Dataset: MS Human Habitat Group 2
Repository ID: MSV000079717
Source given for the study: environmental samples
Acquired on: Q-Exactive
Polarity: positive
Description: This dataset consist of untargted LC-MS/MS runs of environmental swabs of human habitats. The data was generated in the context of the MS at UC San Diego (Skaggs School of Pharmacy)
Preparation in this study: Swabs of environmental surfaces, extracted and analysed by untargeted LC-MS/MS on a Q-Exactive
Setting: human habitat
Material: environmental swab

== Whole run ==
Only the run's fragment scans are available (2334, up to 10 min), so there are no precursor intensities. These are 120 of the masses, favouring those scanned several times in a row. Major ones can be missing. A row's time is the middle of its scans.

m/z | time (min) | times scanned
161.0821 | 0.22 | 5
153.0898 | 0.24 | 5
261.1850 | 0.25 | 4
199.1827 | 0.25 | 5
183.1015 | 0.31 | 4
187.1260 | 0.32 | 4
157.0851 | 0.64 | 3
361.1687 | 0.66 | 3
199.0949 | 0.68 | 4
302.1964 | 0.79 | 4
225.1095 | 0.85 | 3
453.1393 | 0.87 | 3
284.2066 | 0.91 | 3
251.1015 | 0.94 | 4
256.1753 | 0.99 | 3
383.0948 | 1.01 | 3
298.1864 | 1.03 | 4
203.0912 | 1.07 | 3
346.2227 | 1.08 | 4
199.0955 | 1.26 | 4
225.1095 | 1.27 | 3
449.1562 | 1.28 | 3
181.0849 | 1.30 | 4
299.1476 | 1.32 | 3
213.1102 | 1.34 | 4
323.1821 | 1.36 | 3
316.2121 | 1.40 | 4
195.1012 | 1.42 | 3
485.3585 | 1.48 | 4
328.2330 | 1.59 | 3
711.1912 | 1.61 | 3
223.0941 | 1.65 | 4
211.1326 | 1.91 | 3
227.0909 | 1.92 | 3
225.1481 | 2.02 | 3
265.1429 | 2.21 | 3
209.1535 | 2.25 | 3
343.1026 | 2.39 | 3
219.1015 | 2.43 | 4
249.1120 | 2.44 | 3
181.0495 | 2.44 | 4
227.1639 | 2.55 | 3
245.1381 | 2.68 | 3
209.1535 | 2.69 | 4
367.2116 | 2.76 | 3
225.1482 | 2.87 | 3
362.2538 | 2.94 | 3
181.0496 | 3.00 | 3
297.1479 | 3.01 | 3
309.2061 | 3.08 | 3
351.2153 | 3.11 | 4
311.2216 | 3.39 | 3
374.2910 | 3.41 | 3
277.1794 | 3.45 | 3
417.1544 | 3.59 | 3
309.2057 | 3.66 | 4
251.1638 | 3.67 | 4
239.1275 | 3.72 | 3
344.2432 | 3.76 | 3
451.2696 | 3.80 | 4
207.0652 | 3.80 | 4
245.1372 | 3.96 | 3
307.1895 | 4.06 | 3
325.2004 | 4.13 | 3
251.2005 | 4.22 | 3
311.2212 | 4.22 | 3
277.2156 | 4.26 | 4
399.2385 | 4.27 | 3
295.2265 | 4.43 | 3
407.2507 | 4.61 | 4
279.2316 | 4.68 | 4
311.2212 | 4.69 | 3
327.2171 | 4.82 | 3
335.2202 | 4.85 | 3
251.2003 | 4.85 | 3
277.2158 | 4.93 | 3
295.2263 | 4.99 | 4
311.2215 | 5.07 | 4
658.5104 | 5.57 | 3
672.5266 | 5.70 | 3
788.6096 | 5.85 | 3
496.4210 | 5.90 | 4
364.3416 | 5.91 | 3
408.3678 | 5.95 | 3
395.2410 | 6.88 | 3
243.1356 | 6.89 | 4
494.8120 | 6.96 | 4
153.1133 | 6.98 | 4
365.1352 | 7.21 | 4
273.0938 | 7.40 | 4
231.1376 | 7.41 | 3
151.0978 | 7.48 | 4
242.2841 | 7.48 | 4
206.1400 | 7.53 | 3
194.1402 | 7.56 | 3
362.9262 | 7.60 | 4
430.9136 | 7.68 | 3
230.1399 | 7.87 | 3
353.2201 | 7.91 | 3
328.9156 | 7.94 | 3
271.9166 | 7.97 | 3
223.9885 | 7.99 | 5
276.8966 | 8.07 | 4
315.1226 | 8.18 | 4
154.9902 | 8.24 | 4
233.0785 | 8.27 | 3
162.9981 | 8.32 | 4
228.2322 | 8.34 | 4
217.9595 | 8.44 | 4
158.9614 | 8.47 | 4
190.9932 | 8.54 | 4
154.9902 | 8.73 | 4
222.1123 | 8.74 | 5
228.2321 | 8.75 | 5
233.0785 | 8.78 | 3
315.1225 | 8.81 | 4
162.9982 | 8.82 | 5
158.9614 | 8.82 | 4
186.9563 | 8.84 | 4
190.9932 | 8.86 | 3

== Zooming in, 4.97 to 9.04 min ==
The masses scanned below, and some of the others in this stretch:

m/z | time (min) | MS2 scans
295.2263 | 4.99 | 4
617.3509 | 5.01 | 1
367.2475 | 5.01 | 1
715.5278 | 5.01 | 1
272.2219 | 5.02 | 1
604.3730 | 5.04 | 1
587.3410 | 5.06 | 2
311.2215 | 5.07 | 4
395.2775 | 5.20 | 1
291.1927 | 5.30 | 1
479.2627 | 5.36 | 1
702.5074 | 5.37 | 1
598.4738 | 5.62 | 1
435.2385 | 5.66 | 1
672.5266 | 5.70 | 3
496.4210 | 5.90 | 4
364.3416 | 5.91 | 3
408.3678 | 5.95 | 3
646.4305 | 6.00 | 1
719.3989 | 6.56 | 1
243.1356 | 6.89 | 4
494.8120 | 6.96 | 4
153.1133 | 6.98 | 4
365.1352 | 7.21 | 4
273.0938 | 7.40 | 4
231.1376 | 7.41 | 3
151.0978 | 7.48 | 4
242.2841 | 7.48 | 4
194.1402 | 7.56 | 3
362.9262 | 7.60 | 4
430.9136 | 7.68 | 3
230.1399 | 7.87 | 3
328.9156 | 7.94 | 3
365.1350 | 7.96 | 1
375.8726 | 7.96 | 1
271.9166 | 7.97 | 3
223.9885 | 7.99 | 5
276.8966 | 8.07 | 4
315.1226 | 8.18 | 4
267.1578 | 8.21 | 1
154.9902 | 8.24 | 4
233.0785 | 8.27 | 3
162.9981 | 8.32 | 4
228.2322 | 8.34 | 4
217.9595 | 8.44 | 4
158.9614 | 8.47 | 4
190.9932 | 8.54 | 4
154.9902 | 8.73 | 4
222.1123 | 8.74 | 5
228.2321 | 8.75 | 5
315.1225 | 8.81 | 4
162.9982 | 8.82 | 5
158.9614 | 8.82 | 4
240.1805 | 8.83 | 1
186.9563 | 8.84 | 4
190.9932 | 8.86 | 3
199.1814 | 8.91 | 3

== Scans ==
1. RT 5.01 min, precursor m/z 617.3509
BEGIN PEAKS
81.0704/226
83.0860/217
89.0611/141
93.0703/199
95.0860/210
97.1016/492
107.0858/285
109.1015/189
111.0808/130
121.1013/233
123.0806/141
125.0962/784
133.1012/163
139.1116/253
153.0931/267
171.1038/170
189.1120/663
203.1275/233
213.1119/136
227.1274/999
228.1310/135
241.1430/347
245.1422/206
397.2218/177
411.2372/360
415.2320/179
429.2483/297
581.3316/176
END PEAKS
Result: Losses from the precursor: 2 H2O to 581.3316. Fragment formulas: 227.1274 C12H19O4+, 189.1120 C9H17O4+, 97.1016 C7H13+. Best ion formula, uncertain: C31H53O12+.

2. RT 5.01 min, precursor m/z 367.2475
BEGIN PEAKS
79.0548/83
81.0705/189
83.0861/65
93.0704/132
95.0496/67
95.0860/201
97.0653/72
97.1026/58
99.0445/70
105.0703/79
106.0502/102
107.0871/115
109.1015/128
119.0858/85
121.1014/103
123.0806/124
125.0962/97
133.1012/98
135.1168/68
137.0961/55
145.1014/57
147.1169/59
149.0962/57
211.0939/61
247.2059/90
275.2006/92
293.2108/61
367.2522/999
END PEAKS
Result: By mass alone: 109.1015 C8H13+, 106.0502 C3H8NO3+, 95.0860 C7H11+, 93.0704 C7H9+, 81.0705 C6H9+. Formula: undetermined. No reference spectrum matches.

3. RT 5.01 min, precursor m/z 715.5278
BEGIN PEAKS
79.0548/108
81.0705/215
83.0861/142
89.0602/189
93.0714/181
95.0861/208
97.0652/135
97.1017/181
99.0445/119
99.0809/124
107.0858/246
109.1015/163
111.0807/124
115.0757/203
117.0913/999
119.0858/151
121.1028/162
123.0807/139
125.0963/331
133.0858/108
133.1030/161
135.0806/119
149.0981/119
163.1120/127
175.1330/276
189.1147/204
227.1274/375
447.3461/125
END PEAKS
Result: By mass alone: 117.0913 C6H13O2+, 115.0757 C6H11O2+, 107.0858 C8H11+, 95.0861 C7H11+, 81.0705 C6H9+. Formula: undetermined. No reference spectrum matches.

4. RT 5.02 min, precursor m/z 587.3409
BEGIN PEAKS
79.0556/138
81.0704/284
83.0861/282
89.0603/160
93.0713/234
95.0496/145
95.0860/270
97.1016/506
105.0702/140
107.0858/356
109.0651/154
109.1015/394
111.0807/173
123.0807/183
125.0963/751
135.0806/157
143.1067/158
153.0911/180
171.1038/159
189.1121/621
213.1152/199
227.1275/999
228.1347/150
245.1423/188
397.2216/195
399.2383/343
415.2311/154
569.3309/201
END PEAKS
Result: Losses from the precursor: H2O to 569.3309. Fragment formulas: 399.2383 C21H35O7+, 227.1275 C12H19O4+, 189.1121 C9H17O4+, 109.1015 C8H13+, 107.0858 C8H11+, 97.1016 C7H13+. Best ion formula, uncertain: C30H51O11+.

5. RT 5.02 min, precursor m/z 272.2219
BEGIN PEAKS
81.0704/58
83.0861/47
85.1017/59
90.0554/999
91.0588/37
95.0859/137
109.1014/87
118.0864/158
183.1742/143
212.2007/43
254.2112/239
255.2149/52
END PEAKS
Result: Losses from the precursor: H2O to 254.2112. [M+H]+ of C15H29NO3; a weak lead is 3-(dodecanoylamino)propanoic acid, CCCCCCCCCCCC(=O)NCCC(=O)O or something close to it.

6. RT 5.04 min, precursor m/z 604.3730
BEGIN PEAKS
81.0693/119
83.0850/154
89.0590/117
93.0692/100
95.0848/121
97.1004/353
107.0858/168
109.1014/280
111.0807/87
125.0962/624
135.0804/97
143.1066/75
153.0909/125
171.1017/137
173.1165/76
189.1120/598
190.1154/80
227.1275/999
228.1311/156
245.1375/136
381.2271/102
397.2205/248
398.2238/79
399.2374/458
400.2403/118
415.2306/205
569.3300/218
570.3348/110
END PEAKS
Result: By mass alone: 111.0807 C7H11O+, 109.1014 C8H13+, 107.0858 C8H11+, 83.0850 C6H11+, 81.0693 C6H9+. Formula: undetermined. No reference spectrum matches.

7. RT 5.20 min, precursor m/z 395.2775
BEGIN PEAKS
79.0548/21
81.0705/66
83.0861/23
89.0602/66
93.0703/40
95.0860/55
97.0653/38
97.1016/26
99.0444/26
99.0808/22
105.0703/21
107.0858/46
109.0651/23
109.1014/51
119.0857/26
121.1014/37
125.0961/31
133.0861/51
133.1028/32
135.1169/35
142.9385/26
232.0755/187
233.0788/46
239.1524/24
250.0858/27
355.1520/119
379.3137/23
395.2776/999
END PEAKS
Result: Best ion formula, uncertain: C21H40NaO5+.

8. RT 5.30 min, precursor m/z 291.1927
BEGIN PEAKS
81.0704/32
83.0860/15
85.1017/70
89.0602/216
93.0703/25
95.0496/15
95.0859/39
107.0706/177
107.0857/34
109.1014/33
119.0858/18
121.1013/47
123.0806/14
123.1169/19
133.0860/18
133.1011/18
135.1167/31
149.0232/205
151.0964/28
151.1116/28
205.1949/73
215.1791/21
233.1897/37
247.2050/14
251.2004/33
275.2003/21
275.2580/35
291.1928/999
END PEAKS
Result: Best ion formula, uncertain: C16H28NaO3+.

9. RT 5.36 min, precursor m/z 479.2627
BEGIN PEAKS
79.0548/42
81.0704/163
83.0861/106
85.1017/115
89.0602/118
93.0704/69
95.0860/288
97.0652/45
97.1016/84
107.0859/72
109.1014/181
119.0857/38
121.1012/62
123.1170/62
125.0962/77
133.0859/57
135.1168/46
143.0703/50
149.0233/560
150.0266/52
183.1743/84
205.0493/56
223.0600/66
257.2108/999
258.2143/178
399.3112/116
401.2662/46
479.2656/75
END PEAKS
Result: Formula candidates: C26H39O8+, score 0.69. Top candidate: [M+H]+ of C26H38O8. Under C26H39O8+: fragment formulas: 257.2108 C15H29O3+, 149.0233 C8H5O3+, 109.1014 C8H13+, 95.0860 C7H11+, 89.0602 C4H9O2+, 81.0704 C6H9+. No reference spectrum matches.

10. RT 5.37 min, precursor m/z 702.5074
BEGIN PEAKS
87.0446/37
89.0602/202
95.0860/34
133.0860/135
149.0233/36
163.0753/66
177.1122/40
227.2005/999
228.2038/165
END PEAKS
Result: By mass alone: 133.0860 C6H13O3+, 89.0602 C4H9O2+. Possible markers: 89.0602 (polyethylene glycol unit). Formula candidates: C38H73NO8P+, score 0.58. Top candidate: [M+H]+ of C38H72NO8P. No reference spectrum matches.

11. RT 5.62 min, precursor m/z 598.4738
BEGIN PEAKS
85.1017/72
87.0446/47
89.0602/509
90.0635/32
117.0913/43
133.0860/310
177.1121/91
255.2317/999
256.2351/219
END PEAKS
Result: By mass alone: 133.0860 C6H13O3+, 89.0602 C4H9O2+, 85.1017 C6H13+. Possible markers: 133.0860 (polyethylene glycol unit), 89.0602 (polyethylene glycol unit). Formula: undetermined. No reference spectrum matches.

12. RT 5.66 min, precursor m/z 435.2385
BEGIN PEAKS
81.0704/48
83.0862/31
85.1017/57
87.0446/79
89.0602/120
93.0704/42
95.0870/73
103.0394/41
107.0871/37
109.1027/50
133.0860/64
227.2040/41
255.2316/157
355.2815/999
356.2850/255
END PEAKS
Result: Losses from the precursor: SO3 to 355.2815. Assigned ions: 355.2815 C19H40NaO4+, 255.2316 C16H31O2+, 89.0602 C4H9O2+, 87.0446 C4H7O2+. C19H40NaO7S+; most likely C19H40O7S as [M+Na]+. No structure assigned.
Structure candidates for C19H40O7S [M+Na]+, most likely first:
  0.46 2-[2-(2-tridecoxyethoxy)ethoxy]ethyl hydrogen sulfate, CCCCCCCCCCCCCOCCOCCOCCOS(=O)(=O)O
  0.54 not listed

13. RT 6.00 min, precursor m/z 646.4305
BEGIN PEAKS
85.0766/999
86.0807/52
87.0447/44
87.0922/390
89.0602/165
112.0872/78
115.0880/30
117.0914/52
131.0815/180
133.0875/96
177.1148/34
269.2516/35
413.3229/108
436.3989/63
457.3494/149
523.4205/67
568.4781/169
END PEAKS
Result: By mass alone: 131.0815 C5H11N2O2+, 112.0872 C5H10N3+, 89.0602 C4H9O2+, 87.0922 C4H11N2+, 85.0766 C4H9N2+. Possible markers: 89.0602 (polyethylene glycol unit). Formula: undetermined. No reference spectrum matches.

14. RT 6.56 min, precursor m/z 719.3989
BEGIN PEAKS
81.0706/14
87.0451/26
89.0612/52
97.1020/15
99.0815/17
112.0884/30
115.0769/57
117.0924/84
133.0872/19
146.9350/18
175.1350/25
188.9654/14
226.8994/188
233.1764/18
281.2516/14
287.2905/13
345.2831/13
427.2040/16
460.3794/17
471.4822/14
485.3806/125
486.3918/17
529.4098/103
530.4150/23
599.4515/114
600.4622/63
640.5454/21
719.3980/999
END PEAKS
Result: By mass alone: 97.1020 C7H13+, 81.0706 C6H9+. Formula: undetermined. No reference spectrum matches.

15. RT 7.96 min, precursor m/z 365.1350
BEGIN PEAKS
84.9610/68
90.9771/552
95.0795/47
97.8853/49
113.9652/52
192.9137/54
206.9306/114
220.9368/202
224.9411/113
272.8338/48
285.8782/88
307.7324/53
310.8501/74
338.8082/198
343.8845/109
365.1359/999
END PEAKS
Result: Best ion formula, uncertain: C20H22NaO5+. Another ion of the same compound would help confirm this. Some main peaks are unassigned, so the spectrum may be mixed.

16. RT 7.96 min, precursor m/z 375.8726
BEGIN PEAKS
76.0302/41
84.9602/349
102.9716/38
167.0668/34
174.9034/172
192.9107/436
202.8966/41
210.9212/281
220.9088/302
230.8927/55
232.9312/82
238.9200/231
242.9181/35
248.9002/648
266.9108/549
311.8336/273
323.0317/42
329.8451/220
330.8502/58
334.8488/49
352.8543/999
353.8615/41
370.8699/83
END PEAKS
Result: Reads as inorganic or metal-containing ion.

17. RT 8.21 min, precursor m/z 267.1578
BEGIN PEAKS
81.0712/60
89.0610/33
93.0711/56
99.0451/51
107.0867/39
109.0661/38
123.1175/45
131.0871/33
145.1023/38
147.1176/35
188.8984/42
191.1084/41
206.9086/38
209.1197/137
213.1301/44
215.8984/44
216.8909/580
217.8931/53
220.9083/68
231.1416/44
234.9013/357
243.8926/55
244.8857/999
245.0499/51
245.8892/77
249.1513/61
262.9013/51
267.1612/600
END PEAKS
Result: Best ion formula, uncertain: C15H23O4+. This spectrum alone may not be enough to confirm it. Some main peaks are unassigned, so the spectrum may be mixed.

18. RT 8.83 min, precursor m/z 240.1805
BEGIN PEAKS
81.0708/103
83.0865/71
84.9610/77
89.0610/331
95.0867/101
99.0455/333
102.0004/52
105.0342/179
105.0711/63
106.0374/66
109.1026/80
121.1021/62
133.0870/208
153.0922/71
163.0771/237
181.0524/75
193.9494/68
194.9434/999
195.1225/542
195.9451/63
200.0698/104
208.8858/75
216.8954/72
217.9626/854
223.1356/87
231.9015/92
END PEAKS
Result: Losses from the precursor: C2H7N to 195.1225. Best ion formula, uncertain: C10H26NO5+. Some main peaks are unassigned, so the spectrum may be mixed.

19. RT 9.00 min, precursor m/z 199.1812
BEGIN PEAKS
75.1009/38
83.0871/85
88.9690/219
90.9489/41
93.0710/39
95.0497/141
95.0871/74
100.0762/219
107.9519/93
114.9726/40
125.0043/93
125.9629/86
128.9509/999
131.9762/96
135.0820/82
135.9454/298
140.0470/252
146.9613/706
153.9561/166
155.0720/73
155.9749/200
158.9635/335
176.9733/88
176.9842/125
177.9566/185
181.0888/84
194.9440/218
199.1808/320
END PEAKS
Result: Best ion formula, uncertain: C11H23N2O+. This spectrum alone may not be enough to confirm it. Some main peaks are unassigned, so the spectrum may be mixed.

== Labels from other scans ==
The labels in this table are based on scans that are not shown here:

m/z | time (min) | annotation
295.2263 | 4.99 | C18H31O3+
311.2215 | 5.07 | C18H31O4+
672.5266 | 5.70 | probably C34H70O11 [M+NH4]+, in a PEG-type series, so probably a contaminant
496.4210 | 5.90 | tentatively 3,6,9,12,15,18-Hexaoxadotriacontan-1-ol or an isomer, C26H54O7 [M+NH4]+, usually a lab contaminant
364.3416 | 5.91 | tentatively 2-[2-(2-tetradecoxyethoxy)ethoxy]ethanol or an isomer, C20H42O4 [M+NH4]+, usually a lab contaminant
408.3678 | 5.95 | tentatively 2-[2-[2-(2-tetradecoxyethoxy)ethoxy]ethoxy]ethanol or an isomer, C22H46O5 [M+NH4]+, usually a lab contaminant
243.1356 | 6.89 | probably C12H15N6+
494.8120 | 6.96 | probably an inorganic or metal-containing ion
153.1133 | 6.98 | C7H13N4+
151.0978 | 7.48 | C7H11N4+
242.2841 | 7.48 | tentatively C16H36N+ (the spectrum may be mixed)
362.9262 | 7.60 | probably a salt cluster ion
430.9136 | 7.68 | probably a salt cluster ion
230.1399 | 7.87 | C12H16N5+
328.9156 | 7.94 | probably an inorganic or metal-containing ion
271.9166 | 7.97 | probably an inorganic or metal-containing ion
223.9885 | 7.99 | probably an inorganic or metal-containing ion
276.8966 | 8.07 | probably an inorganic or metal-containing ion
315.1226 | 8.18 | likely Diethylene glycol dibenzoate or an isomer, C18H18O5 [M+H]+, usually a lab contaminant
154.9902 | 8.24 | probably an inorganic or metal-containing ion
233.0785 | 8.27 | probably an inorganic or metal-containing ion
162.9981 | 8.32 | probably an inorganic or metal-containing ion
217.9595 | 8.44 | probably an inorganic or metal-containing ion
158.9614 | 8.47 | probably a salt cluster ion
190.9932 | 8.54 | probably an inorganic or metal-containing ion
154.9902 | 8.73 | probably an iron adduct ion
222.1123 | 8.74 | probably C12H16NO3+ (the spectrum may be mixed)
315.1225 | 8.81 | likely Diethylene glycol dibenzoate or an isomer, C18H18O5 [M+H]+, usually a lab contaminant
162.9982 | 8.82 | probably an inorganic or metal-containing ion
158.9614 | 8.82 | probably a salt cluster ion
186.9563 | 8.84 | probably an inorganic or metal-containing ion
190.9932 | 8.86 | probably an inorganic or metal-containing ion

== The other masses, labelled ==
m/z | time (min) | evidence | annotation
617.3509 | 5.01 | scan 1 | tentatively C31H53O12+
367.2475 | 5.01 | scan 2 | unassigned
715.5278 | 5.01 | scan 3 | unassigned
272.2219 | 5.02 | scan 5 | tentatively 3-(dodecanoylamino)propanoic acid or an isomer, C15H29NO3 [M+H]+
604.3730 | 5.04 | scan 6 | unassigned
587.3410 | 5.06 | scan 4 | tentatively C30H51O11+
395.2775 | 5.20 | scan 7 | tentatively C21H40NaO5+
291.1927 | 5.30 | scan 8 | tentatively C16H28NaO3+
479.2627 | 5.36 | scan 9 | unassigned
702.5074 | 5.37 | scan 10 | unassigned
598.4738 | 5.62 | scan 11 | unassigned
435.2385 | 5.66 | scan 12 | probably C19H40O7S [M+Na]+
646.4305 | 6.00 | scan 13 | unassigned
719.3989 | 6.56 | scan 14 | unassigned
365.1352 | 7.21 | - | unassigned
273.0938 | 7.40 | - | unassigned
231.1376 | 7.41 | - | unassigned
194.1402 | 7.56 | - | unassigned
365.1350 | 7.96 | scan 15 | tentatively C20H22NaO5+ (the spectrum may be mixed)
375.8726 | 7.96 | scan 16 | probably an inorganic or metal-containing ion
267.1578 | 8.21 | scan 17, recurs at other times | tentatively C15H23O4+ (the spectrum may be mixed) (perhaps background, or a peak's tail)
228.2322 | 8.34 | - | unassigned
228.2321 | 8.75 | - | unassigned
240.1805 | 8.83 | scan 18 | tentatively C10H26NO5+ (the spectrum may be mixed)
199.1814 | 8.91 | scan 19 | tentatively C11H23N2O+ (the spectrum may be mixed)